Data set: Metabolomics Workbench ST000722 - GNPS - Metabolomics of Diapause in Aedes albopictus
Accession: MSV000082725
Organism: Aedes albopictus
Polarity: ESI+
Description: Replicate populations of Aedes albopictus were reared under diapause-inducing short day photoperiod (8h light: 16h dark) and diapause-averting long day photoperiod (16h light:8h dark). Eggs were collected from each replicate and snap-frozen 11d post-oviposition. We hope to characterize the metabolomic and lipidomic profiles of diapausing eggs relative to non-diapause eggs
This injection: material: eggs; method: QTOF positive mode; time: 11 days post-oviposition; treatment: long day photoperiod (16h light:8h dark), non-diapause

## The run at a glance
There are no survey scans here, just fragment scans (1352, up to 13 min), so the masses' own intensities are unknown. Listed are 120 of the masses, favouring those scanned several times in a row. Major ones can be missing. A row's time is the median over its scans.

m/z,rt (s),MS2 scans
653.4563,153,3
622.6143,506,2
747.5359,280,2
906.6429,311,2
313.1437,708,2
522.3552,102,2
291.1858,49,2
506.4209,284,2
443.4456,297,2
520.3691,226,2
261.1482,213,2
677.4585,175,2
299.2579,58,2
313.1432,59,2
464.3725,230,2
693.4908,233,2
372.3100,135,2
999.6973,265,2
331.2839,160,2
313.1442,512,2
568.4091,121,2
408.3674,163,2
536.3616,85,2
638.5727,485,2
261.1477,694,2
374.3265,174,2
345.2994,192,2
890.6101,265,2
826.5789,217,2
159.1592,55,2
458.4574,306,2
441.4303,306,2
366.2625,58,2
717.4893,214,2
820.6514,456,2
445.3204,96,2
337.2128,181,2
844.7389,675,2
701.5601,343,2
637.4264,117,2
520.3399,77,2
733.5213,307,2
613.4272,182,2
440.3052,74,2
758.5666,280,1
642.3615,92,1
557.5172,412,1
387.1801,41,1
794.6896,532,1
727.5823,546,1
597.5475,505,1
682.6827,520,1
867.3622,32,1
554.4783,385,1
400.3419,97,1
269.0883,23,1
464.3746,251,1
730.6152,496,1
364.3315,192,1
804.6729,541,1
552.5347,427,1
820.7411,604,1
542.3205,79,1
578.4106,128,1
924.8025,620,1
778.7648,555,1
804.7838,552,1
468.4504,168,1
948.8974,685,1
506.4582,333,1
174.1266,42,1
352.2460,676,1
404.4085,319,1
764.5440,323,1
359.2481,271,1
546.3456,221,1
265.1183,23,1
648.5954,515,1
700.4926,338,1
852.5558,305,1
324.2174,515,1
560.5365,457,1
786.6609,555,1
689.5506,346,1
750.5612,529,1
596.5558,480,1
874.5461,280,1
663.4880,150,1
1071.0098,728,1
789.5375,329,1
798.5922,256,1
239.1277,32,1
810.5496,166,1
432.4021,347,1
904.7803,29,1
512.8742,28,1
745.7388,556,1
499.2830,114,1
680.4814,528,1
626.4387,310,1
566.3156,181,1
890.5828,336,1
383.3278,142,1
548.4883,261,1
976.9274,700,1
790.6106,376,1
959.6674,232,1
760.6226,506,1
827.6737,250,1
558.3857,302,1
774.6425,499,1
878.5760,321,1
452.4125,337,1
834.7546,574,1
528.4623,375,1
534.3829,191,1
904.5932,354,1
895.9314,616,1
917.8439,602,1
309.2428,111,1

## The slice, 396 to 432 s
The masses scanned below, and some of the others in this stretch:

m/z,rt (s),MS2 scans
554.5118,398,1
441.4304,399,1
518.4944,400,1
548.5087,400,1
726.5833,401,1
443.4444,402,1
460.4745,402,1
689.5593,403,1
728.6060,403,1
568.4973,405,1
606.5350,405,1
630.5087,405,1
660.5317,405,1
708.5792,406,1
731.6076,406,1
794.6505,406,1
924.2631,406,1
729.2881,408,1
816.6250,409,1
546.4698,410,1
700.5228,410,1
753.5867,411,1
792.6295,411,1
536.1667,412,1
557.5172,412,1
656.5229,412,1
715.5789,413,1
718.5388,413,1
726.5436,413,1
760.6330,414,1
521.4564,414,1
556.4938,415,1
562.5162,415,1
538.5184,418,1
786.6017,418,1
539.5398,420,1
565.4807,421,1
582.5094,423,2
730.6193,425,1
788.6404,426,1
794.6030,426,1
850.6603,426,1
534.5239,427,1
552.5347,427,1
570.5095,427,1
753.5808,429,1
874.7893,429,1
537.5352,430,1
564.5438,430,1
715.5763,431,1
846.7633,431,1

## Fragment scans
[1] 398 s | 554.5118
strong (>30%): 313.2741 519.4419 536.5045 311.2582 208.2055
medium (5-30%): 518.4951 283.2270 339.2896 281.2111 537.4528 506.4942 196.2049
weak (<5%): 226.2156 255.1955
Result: Ion formula probably C34H68NO4+.
Peaks:
196.2049 = C13H26N+
208.2055 = C14H26N+
281.2111 = C17H29O3+
283.2270 = C17H31O3+
311.2582 = C19H35O3+
313.2741 = C19H37O3+
339.2896 = C21H39O3+
506.4942 = C33H64NO2+ loss of CH4O2
518.4951 = C34H64NO2+ loss of 2 H2O
536.5045 = C34H66NO3+ loss of H2O

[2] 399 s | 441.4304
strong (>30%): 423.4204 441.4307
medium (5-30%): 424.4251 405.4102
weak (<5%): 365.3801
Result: Ion C28H57O3+, likely [M+H]+ of C28H56O3; structure open. Class: Fatty Acyls.
Peaks:
405.4102 = C28H53O+ loss of 2 H2O
423.4204 = C28H55O2+ loss of H2O
441.4307 = C28H57O3+ (precursor)

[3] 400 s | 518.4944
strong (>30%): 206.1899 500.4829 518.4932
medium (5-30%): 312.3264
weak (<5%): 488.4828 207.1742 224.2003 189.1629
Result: Ion formula C34H64NO2+; adduct and structure open.
Peaks:
206.1899 = C14H24N+
312.3264 = C20H42NO+
488.4828 = C33H62NO+ loss of CH2O
500.4829 = C34H62NO+ loss of H2O
518.4932 = C34H64NO2+ (precursor)

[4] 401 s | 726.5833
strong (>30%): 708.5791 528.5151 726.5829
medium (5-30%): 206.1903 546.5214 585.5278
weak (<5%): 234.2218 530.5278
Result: Precursor loses C6H12O6 to 546.5214. Candidate ion formulas, none certain: C42H80NO8+ 0.36. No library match.

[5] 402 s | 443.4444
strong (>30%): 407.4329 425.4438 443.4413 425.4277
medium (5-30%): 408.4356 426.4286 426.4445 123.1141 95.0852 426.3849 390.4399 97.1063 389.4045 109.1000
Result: Ion formula probably C28H59O3+. A better scan would help confirm this.

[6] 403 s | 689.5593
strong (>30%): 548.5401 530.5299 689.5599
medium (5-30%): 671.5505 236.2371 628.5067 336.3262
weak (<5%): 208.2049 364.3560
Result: Ion C38H78N2O6P+, likely [M+H]+ of C38H77N2O6P; structure open.
Peaks:
236.2371 = C16H30N+
336.3262 = C22H42NO+
530.5299 = C36H68NO+
548.5401 = C36H70NO2+ loss of C2H8NO4P
628.5067 = C36H71NO5P+ loss of C2H7NO
671.5505 = C38H76N2O5P+ loss of H2O
689.5599 = C38H78N2O6P+ (precursor)

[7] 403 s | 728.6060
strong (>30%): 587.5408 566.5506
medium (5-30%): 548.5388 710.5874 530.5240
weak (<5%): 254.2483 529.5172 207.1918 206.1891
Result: Ion formula probably C42H82NO8+.
Peaks:
548.5388 = C36H70NO2+ loss of C6H12O6
566.5506 = C36H72NO3+ loss of C6H10O5
587.5408 = C39H71O3+
710.5874 = C42H80NO7+ loss of H2O

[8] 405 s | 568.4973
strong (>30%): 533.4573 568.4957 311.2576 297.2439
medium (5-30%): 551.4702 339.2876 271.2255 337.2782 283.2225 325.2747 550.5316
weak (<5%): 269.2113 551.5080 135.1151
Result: Ion formula C34H66NO5+; adduct and structure open. Class: Glycerolipids.
Peaks:
271.2255 = C16H31O3+
311.2576 = C19H35O3+
325.2747 = C20H37O3+
339.2876 = C21H39O3+
533.4573 = C34H61O4+ loss of H2O + NH3
568.4957 = C34H66NO5+ (precursor)

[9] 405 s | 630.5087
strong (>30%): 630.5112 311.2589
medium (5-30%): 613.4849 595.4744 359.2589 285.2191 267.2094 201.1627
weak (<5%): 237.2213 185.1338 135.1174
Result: DG 16:1_20:5, C39H64O5, [M+NH4]+; diacylglycerol by its class-specific fragments.
Peaks:
201.1627 = C15H21+
267.2094 = C20H27+
285.2191 = C20H29O+
311.2589 = C19H35O3+
359.2589 = C23H35O3+
595.4744 = C39H63O4+ loss of H2O + NH3
613.4849 = C39H65O5+ loss of NH3
630.5112 = C39H68NO5+ (precursor)

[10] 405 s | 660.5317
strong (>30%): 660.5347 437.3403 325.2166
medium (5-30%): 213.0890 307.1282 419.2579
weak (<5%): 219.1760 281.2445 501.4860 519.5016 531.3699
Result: Ion C44H70NO3+, likely [M+NH4]+ of C44H66O3; structure open.
Ranked candidates for C44H66O3 [M+NH4]+:
CC(C)(C)CC(C)(C)c1ccc(O)c(Cc2cc(C(C)(C)CC(C)(C)C)cc(Cc3cc(C(C)(C)CC(C)(C)C)ccc3O)c2O)c1 0.20
2,6-bis[(2-hydroxy-5-octylphenyl)methyl]-4-octylphenol, CCCCCCCCc1ccc(O)c(Cc2cc(CCCCCCCC)cc(Cc3cc(CCCCCCCC)ccc3O)c2O)c1 0.03
CC(C)(C)CC(C)(C)c1ccc(OC(C)(Oc2ccc(C(C)(C)CC(C)(C)C)cc2)Oc2ccc(C(C)(C)CC(C)(C)C)cc2)cc1 0.03
not listed 0.74
Peaks:
213.0890 = C14H13O2+
325.2166 = C22H29O2+
419.2579 = C28H35O3+
437.3403 = C30H45O2+
660.5347 = C44H70NO3+ (precursor)

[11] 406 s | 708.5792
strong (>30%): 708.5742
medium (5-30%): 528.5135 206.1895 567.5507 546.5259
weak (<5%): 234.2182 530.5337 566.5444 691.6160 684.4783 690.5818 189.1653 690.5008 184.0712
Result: Probably HexCer 36:2;O2, C42H79NO8, as [M+H-H2O]+.
Peaks:
206.1895 = C14H24N+
528.5135 = C36H66NO+ loss of C6H12O6
546.5259 = C36H68NO2+ loss of C6H10O5
567.5507 = C40H71O+ loss of C2H7NO6
708.5742 = C42H78NO7+ (precursor)

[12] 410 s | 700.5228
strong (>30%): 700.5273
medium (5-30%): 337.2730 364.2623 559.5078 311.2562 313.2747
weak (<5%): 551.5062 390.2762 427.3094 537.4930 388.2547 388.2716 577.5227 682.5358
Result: A weak lead: PE O-34:3, C39H74NO7P, [M+H]+.
Peaks:
311.2562 = C19H35O3+
313.2747 = C19H37O3+
337.2730 = C21H37O3+
390.2762 = C20H41NO4P+
559.5078 = C37H67O3+ loss of C2H8NO4P
700.5273 = C39H75NO7P+ (precursor)

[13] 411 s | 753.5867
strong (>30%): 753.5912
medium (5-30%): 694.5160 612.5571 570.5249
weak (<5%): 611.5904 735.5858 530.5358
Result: Probably SM 36:1;O2, C41H83N2O6P, as [M+Na]+.
Peaks:
694.5160 = C38H74NNaO6P+ loss of C3H9N
753.5912 = C41H83N2NaO6P+ (precursor)

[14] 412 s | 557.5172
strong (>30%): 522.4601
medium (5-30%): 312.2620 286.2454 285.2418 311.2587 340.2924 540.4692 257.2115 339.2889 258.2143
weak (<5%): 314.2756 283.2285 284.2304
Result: Candidate ion formulas, none certain: C34H69O5+ 0.19. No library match.

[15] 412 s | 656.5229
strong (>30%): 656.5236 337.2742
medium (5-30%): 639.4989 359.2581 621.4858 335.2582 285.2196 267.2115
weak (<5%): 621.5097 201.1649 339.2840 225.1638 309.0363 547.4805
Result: [M+NH4]+ of DG 18:2_20:5, C41H66O5 (rule-based lipid annotation).
Peaks:
225.1638 = C17H21+
267.2115 = C20H27+
285.2196 = C20H29O+
335.2582 = C21H35O3+
337.2742 = C21H37O3+
359.2581 = C23H35O3+
621.4858 = C41H65O4+ loss of H2O + NH3
639.4989 = C41H67O5+ loss of NH3
656.5236 = C41H70NO5+ (precursor)

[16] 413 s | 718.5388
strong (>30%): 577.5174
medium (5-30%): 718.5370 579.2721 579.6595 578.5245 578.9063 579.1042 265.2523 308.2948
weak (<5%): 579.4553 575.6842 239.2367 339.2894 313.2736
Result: PE 34:1, C39H76NO8P, [M+H]+; phosphatidylethanolamine by its class-specific fragments.
Peaks:
239.2367 = C16H31O+
265.2523 = C18H33O+
308.2948 = C20H38NO+
339.2894 = C21H39O3+
577.5174 = C37H69O4+ loss of C2H8NO4P
578.5245 = C33H73NO4P+ loss of C6H4O4
718.5370 = C39H77NO8P+ (precursor)

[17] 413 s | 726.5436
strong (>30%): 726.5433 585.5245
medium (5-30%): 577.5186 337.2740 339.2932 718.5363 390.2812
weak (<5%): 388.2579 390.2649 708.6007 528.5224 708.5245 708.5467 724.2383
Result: Ion C41H77NO7P+, likely [M+H]+ of C41H76NO7P; structure open.
Peaks:
337.2740 = C21H37O3+
339.2932 = C24H37N+•
388.2579 = C20H39NO4P+
390.2649 = C23H36NO4+
390.2812 = C27H36NO+
577.5186 = C37H69O4+ loss of C4H8NO3P
585.5245 = C39H69O3+ loss of C2H8NO4P
726.5433 = C41H77NO7P+ (precursor)

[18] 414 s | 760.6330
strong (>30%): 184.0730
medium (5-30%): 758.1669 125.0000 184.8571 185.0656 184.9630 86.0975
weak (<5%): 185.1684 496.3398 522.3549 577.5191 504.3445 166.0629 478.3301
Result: Ion C42H87N3O6P+, likely [M+NH4]+ of C42H83N2O6P; structure open.
Peaks:
125.0000 = C2H6O4P+
184.0730 = C5H15NO4P+

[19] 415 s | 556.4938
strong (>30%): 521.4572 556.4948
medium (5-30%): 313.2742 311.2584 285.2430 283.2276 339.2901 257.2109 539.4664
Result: diacylglycerol; DG 30:1; C33H62O5; [M+NH4]+.
Peaks:
257.2109 = C15H29O3+
283.2276 = C17H31O3+
285.2430 = C17H33O3+
311.2584 = C19H35O3+
313.2742 = C19H37O3+
339.2901 = C21H39O3+
521.4572 = C33H61O4+ loss of H2O + NH3
539.4664 = C33H63O5+ loss of NH3
556.4948 = C33H66NO5+ (precursor)

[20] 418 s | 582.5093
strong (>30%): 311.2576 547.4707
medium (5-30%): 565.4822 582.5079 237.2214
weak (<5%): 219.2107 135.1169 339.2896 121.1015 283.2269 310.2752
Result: Level 3: DG 16:1_16:1 | C35H64O5 | [M+NH4]+. Chain lengths come from the fragments; sn-positions and double-bond positions are open.
Peaks:
237.2214 = C16H29O+
311.2576 = C19H35O3+
547.4707 = C35H63O4+ loss of H2O + NH3
565.4822 = C35H65O5+ loss of NH3
582.5079 = C35H68NO5+ (precursor)

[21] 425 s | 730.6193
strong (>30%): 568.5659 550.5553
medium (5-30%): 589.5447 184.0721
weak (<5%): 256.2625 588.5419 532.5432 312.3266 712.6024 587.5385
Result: Ion C42H84NO8+, likely [M+H]+ of C42H83NO8; structure open.
Peaks:
256.2625 = C16H34NO+
550.5553 = C36H72NO2+ loss of C6H12O6
568.5659 = C36H74NO3+ loss of C6H10O5

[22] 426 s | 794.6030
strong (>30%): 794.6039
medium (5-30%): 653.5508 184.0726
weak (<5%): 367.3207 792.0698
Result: A weak lead: PC O-38:5, C46H84NO7P, [M+H]+.
Peaks:
184.0726 = C5H15NO4P+
367.3207 = C23H43O3+
794.6039 = C46H85NO7P+ (precursor)

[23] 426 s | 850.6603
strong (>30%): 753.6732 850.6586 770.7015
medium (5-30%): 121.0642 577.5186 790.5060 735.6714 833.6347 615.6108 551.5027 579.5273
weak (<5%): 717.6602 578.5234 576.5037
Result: Precursor loses NH3 to 833.6347, SO3 to 770.7015. No confident formula. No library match.

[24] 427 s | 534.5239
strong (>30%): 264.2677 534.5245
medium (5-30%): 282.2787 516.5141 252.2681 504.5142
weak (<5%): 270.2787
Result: Ion formula C35H68NO2+; adduct and structure open.
Peaks:
252.2681 = C17H34N+
264.2677 = C18H34N+
270.2787 = C17H36NO+
282.2787 = C18H36NO+
504.5142 = C34H66NO+ loss of CH2O
516.5141 = C35H66NO+ loss of H2O
534.5245 = C35H68NO2+ (precursor)

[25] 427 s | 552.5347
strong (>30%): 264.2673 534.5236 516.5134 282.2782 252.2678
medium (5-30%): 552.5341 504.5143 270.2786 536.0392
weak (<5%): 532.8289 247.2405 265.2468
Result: Cer 18:1;O2/17:0, C35H69NO3, [M+H]+; ceramide by its class-specific fragments.
Peaks:
252.2678 = C17H34N+
264.2673 = C18H34N+
270.2786 = C17H36NO+
282.2782 = C18H36NO+
504.5143 = C34H66NO+ loss of CH4O2
516.5134 = C35H66NO+ loss of 2 H2O
534.5236 = C35H68NO2+ loss of H2O
552.5341 = C35H70NO3+ (precursor)

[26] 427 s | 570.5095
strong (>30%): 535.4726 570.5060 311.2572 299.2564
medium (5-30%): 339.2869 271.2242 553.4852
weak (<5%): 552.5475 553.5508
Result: DG 31:1, C34H64O5, [M+NH4]+; diacylglycerol by its class-specific fragments.
Peaks:
299.2564 = C18H35O3+
311.2572 = C19H35O3+
339.2869 = C21H39O3+
535.4726 = C34H63O4+ loss of H2O + NH3
553.4852 = C34H65O5+ loss of NH3
570.5060 = C34H68NO5+ (precursor)

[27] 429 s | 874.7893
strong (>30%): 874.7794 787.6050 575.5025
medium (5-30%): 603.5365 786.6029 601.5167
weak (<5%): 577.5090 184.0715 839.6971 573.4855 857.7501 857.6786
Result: triacylglycerol; TG 52:3; C55H100O6; [M+NH4]+.
Peaks:
575.5025 = C37H67O4+
601.5167 = C39H69O4+
603.5365 = C39H71O4+
874.7794 = C55H104NO6+ (precursor)

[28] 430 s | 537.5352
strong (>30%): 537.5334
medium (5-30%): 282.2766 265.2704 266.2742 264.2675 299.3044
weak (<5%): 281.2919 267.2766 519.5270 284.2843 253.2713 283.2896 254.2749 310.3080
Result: Ion formula probably C34H69N2O2+.

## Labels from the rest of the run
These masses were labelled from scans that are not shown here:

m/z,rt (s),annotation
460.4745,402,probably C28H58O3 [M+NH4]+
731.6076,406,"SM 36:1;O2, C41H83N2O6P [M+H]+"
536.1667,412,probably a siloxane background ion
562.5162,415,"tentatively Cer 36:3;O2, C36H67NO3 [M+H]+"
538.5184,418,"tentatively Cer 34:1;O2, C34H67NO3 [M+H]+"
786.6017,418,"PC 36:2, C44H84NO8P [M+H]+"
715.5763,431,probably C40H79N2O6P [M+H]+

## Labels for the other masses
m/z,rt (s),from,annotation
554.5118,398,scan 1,tentatively C34H68NO4+
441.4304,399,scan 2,probably C28H56O3 [M+H]+
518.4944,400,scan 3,C34H64NO2+
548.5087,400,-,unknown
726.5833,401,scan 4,unknown
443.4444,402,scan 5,tentatively C28H59O3+
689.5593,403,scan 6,probably C38H77N2O6P [M+H]+
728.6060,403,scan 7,tentatively C42H82NO8+
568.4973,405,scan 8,C34H66NO5+
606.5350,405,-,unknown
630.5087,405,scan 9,"DG 16:1_20:5, C39H64O5 [M+NH4]+"
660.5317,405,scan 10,probably C44H66O3 [M+NH4]+
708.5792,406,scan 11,"likely HexCer 36:2;O2, C42H79NO8 [M+H-H2O]+"
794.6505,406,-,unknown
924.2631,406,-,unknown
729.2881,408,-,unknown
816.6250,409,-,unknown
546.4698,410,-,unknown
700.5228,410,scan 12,"tentatively PE O-34:3, C39H74NO7P [M+H]+"
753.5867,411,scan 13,"likely SM 36:1;O2, C41H83N2O6P [M+Na]+"
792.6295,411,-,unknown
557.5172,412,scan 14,unknown
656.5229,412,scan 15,"DG 18:2_20:5, C41H66O5 [M+NH4]+"
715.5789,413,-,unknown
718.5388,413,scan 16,"PE 34:1, C39H76NO8P [M+H]+"
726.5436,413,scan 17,probably C41H76NO7P [M+H]+
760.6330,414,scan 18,probably C42H83N2O6P [M+NH4]+
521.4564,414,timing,probably [M+H-H2O]+ of the molecule that gives 556.4938 (DG 30:1)
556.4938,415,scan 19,"DG 30:1, C33H62O5 [M+NH4]+"
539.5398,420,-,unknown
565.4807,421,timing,probably [M+H]+ of the molecule that gives 582.5094 (DG 16:1_16:1)
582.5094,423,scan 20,"DG 16:1_16:1, C35H64O5 [M+NH4]+"
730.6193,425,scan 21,probably C42H83NO8 [M+H]+
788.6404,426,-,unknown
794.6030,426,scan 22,"tentatively PC O-38:5, C46H84NO7P [M+H]+"
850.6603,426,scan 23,unknown
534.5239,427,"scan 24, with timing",probably [M+H-H2O]+ of the molecule that gives 552.5347 (Cer 18:1;O2/17:0)
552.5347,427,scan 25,"Cer 18:1;O2/17:0, C35H69NO3 [M+H]+"
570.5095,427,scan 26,"DG 31:1, C34H64O5 [M+NH4]+"
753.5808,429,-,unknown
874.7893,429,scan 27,"TG 52:3, C55H100O6 [M+NH4]+"
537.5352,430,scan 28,tentatively C34H69N2O2+
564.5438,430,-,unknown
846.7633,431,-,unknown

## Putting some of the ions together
- At 415 s, 2 masses probably come from one molecule, DG 30:1 (C33H62O5): 556.4938 [M+NH4]+ and 521.4564 [M+H-H2O]+.
- At 423 s, 2 masses probably come from one molecule, DG 16:1_16:1 (C35H64O5): 582.5094 [M+NH4]+ and 565.4807 [M+H]+.
- At 427 s, 2 masses probably come from one molecule, Cer 18:1;O2/17:0 (C35H69NO3): 552.5347 [M+H]+ and 534.5239 [M+H-H2O]+.